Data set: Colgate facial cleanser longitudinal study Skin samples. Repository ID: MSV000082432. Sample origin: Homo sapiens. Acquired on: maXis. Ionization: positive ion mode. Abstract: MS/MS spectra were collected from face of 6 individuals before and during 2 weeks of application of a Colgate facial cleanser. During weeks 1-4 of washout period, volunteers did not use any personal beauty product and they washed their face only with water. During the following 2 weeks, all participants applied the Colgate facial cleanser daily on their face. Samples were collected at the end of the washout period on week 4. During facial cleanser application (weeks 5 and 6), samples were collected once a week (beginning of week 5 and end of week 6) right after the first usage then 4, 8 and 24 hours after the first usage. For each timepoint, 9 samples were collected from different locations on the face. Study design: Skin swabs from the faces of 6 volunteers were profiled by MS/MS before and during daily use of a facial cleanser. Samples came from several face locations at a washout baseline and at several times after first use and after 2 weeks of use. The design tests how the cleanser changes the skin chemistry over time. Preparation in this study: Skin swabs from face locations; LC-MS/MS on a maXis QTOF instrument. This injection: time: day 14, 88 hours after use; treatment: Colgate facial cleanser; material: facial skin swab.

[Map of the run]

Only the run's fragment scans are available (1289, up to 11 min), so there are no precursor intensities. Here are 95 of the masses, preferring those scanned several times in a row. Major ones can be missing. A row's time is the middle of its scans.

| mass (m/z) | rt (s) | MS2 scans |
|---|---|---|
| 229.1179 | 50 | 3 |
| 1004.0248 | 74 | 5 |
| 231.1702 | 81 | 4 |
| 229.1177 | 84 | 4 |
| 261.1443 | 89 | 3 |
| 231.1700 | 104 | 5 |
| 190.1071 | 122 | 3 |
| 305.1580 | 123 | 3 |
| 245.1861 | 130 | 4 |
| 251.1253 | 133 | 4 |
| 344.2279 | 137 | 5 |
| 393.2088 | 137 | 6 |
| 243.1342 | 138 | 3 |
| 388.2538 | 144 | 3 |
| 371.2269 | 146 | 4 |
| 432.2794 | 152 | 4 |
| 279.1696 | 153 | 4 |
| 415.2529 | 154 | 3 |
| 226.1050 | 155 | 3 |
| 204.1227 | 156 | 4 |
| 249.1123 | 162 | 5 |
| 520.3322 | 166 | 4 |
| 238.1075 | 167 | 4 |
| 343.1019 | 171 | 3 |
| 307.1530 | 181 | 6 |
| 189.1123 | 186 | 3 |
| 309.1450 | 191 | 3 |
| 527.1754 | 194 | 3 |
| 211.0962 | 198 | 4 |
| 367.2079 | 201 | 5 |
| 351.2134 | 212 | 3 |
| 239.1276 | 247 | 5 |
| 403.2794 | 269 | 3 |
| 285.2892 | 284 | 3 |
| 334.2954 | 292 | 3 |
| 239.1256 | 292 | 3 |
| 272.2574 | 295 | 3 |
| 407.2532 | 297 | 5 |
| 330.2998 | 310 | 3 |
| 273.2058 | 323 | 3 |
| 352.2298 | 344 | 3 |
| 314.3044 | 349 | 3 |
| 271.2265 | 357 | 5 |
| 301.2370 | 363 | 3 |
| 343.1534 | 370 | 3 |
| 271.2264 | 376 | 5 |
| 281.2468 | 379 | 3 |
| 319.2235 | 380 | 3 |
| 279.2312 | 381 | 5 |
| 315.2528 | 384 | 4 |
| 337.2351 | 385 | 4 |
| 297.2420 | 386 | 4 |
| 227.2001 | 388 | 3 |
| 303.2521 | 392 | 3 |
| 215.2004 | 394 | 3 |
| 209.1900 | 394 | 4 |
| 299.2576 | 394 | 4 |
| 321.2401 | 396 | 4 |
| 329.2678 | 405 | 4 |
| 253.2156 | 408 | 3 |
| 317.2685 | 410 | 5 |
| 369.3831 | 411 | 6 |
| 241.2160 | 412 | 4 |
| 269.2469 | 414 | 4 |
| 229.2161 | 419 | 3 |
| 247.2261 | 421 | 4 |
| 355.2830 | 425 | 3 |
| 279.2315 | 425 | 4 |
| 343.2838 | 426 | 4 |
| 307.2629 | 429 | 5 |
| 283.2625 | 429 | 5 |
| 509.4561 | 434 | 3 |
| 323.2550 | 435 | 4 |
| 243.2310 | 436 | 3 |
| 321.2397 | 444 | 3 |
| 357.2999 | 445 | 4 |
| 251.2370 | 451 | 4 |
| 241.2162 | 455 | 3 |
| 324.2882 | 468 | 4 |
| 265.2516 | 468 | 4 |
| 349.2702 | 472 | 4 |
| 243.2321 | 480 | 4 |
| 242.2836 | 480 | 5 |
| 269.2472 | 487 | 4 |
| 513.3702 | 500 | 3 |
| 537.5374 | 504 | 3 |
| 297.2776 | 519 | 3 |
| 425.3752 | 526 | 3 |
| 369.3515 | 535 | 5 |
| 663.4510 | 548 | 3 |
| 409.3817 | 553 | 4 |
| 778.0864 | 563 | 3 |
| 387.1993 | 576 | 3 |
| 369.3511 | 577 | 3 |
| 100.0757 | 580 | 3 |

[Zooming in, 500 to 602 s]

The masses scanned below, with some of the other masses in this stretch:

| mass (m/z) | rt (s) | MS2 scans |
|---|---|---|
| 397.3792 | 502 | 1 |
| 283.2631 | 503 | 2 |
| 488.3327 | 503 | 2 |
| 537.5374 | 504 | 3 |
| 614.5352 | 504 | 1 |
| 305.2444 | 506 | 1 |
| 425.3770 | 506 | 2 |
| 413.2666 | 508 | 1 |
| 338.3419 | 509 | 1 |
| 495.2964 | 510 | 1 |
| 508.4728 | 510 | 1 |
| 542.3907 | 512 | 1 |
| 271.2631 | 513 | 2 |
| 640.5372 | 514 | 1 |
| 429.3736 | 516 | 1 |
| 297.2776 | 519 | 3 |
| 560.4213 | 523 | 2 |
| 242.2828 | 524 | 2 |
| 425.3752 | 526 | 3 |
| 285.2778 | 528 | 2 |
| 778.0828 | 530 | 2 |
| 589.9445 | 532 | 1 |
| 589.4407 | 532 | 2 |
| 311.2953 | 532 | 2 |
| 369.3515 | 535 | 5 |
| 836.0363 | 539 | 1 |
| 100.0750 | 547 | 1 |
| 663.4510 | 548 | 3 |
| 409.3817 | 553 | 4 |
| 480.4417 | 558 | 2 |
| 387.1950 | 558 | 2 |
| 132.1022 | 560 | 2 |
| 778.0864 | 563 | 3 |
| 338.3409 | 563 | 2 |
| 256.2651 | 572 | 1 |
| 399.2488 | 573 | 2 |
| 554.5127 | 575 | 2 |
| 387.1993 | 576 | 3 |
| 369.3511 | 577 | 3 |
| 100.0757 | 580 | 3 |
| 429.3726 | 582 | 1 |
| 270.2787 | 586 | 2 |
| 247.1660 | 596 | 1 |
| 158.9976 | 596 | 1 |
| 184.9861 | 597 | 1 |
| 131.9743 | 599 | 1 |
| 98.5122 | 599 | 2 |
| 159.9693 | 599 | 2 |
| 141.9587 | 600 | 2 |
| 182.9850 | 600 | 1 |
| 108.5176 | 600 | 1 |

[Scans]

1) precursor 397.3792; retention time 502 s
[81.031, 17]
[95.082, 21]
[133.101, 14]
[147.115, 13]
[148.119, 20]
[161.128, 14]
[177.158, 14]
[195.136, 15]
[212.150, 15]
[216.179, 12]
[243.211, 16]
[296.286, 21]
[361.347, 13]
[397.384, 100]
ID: Ion formula probably C29H49+. A better scan would help confirm this. Some main peaks are unassigned, so the spectrum may be mixed.

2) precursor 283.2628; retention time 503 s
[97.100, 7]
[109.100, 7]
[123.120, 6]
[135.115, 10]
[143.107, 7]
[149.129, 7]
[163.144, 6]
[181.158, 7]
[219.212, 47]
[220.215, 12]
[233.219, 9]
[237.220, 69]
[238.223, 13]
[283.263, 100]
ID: Likely formula C18H34O2 ([M+H]+, ion C18H35O2+). Class: Fatty Acyls.
Peak formulas, by exact mass: 109.100: C8H13+ (C10H22O2 lost); 143.107: C8H15O2+ (C10H20 lost); 181.158: C12H21O+ (C6H14O lost); 219.212: C16H27+; 237.220: C16H29O+ (C2H6O lost); 283.263: precursor

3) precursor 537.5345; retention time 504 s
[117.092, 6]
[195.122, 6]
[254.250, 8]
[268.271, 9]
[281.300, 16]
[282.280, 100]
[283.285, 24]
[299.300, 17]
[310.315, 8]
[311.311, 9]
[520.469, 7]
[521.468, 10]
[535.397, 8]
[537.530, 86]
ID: Likely formula C34H68N2O2 ([M+H]+, ion C34H69N2O2+).
Peak formulas, by exact mass: 117.092: C6H13O2+; 282.280: C18H36NO+; 537.530: precursor
Candidates for C34H68N2O2 [M+H]+, with the chance of each: N-[2-(hexadecanoylamino)ethyl]hexadecanamide, CCCCCCCCCCCCCCCC(=O)NCCNC(=O)CCCCCCCCCCCCCCC (0.26); 2-hexyl-N-[2-(2-hexyldecanoylamino)ethyl]decanamide, CCCCCCCCC(CCCCCC)C(=O)NCCNC(=O)C(CCCCCC)CCCCCCCC (0.05); other (0.69)

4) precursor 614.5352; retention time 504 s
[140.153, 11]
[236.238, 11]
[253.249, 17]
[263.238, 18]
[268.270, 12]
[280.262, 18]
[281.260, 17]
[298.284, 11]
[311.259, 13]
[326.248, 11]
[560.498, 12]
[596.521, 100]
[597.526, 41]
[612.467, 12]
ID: Ion formula probably C36H72NO6+.
Peak formulas, by exact mass: 236.238: C16H30N+; 263.238: C18H31O+; 280.262: C18H34NO+; 311.259: C19H35O3+; 326.248: C22H32NO+; 596.521: C36H70NO5+ (H2O lost)

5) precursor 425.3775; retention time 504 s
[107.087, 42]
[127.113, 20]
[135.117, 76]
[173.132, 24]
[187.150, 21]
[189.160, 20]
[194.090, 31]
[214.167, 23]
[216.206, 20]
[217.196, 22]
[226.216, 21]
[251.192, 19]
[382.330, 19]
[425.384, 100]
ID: Low-mass fragments fit 173.132 C13H17+, 135.117 C10H15+.

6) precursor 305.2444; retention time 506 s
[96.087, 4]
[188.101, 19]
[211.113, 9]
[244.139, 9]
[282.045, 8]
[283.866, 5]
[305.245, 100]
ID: Appears at about the same time as scan 2, and together they fit one molecule, C18H34O2, as [M+H]+ there and [M+Na]+ here. From this scan alone: Ion formula probably C20H33O2+. A better scan would help confirm this.

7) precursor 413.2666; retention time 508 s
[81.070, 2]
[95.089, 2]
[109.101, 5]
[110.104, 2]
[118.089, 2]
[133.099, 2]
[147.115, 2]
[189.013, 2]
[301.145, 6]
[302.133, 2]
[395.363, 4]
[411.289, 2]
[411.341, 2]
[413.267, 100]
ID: Composition C24H38NaO4+; not identified further. A better scan would help confirm this.

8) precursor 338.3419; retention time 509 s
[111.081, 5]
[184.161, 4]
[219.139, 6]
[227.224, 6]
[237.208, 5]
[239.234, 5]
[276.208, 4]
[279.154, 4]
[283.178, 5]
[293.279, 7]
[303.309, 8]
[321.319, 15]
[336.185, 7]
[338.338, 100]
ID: Composition C22H44NO+; not identified further. A better scan would help confirm this.

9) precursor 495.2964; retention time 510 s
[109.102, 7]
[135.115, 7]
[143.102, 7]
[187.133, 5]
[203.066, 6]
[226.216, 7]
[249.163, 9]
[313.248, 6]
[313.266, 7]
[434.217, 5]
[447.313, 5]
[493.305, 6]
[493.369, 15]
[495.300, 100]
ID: Composition C29H45NaO3P+; not identified further. Another ion of the same compound would help confirm this.

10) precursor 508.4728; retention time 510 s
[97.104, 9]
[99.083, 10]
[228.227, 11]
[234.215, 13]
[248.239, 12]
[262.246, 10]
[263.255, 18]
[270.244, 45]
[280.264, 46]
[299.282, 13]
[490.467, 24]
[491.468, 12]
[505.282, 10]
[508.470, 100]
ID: Tentatively the lipid Cer 32:2;O2 (C32H61NO3, [M+H]+).

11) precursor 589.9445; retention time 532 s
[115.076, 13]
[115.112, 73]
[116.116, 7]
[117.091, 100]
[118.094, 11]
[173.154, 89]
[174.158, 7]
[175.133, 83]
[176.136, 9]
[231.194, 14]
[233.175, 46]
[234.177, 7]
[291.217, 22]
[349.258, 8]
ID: Low-mass fragments fit 115.076 C6H11O2+.

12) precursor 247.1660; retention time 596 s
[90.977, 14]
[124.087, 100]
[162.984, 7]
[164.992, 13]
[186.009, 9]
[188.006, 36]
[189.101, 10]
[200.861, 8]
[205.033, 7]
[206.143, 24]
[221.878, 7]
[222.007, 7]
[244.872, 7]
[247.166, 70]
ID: Ion formula probably C12H19N6+. A better scan would help confirm this.
Peak formulas, by exact mass: 124.087: C6H10N3+ (C6H9N3 lost); 247.166: precursor

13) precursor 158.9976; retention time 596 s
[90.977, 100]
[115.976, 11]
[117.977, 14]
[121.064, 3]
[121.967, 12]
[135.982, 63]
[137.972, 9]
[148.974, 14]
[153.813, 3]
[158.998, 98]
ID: Reads as inorganic or metal-containing ion.

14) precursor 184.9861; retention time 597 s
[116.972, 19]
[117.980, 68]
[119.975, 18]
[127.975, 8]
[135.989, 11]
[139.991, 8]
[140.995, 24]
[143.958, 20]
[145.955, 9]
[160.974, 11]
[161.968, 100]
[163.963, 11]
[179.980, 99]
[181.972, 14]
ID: Reads as inorganic or metal-containing ion.

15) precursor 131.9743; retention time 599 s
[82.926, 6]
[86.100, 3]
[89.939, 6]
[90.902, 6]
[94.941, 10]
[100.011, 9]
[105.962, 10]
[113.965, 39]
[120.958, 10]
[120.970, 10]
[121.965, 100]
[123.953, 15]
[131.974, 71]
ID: Reads as inorganic or metal-containing ion.

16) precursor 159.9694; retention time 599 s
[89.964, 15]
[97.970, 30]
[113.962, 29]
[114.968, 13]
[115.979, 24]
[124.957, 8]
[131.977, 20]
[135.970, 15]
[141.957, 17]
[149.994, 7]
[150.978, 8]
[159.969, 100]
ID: Reads as inorganic or metal-containing ion.

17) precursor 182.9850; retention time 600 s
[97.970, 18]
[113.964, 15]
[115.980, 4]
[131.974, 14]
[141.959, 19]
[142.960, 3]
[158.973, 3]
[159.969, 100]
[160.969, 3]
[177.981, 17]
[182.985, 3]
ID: Reads as inorganic or metal-containing ion.

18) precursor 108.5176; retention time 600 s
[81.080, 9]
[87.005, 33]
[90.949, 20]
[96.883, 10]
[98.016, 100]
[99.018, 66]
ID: Reads as inorganic or metal-containing ion. A better scan would help confirm this.

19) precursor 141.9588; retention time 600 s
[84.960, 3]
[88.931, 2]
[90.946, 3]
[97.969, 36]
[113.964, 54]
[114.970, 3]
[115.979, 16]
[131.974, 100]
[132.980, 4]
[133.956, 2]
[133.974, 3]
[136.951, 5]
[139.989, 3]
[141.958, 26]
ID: Reads as inorganic or metal-containing ion.

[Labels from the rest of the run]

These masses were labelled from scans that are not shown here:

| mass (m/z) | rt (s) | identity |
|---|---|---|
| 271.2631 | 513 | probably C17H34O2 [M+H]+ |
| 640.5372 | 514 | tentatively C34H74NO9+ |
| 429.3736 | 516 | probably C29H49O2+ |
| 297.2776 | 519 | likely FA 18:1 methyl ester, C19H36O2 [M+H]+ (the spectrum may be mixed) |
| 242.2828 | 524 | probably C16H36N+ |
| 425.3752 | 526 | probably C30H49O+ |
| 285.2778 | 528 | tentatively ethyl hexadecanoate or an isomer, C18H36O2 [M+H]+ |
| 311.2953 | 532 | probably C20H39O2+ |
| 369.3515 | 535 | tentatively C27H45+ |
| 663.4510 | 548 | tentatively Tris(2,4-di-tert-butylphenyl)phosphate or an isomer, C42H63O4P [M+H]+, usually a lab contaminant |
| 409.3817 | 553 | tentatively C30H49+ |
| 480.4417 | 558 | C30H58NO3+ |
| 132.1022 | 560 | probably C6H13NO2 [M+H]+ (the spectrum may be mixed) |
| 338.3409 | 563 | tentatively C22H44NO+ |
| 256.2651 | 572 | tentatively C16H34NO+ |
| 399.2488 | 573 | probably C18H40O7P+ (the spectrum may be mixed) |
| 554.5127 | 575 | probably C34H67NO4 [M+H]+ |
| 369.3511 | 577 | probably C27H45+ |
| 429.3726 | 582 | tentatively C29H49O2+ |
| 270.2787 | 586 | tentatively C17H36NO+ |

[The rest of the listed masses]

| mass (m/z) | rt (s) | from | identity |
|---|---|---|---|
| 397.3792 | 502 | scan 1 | tentatively C29H49+ (the spectrum may be mixed) |
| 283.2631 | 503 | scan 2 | probably C18H34O2 [M+H]+ |
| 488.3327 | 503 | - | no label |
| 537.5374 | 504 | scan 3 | probably C34H68N2O2 [M+H]+ |
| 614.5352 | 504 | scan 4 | tentatively C36H72NO6+ |
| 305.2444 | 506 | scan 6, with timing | tentatively C20H33O2+, though it may just be [M+Na]+ of the molecule that gives 283.2631 (C18H34O2) |
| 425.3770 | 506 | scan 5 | no label |
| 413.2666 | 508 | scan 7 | probably C24H38NaO4+ |
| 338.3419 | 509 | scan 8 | probably C22H44NO+ |
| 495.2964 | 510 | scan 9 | probably C29H45NaO3P+ |
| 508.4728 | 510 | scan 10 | tentatively Cer 32:2;O2, C32H61NO3 [M+H]+ |
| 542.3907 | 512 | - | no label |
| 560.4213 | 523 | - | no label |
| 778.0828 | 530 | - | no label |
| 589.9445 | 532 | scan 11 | no label |
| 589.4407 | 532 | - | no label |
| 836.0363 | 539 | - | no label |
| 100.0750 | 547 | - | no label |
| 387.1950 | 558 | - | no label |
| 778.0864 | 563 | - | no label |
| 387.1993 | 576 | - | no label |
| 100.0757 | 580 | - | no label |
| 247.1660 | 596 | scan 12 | tentatively C12H19N6+ |
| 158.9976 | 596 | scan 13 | probably an inorganic or metal-containing ion |
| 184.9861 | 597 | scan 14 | probably an inorganic or metal-containing ion |
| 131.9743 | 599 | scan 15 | probably an inorganic or metal-containing ion |
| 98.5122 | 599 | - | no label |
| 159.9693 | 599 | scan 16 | probably an inorganic or metal-containing ion |
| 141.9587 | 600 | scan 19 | probably an inorganic or metal-containing ion |
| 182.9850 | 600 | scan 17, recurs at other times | probably an inorganic or metal-containing ion (perhaps background, or a peak's tail) |
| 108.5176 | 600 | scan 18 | probably an inorganic or metal-containing ion |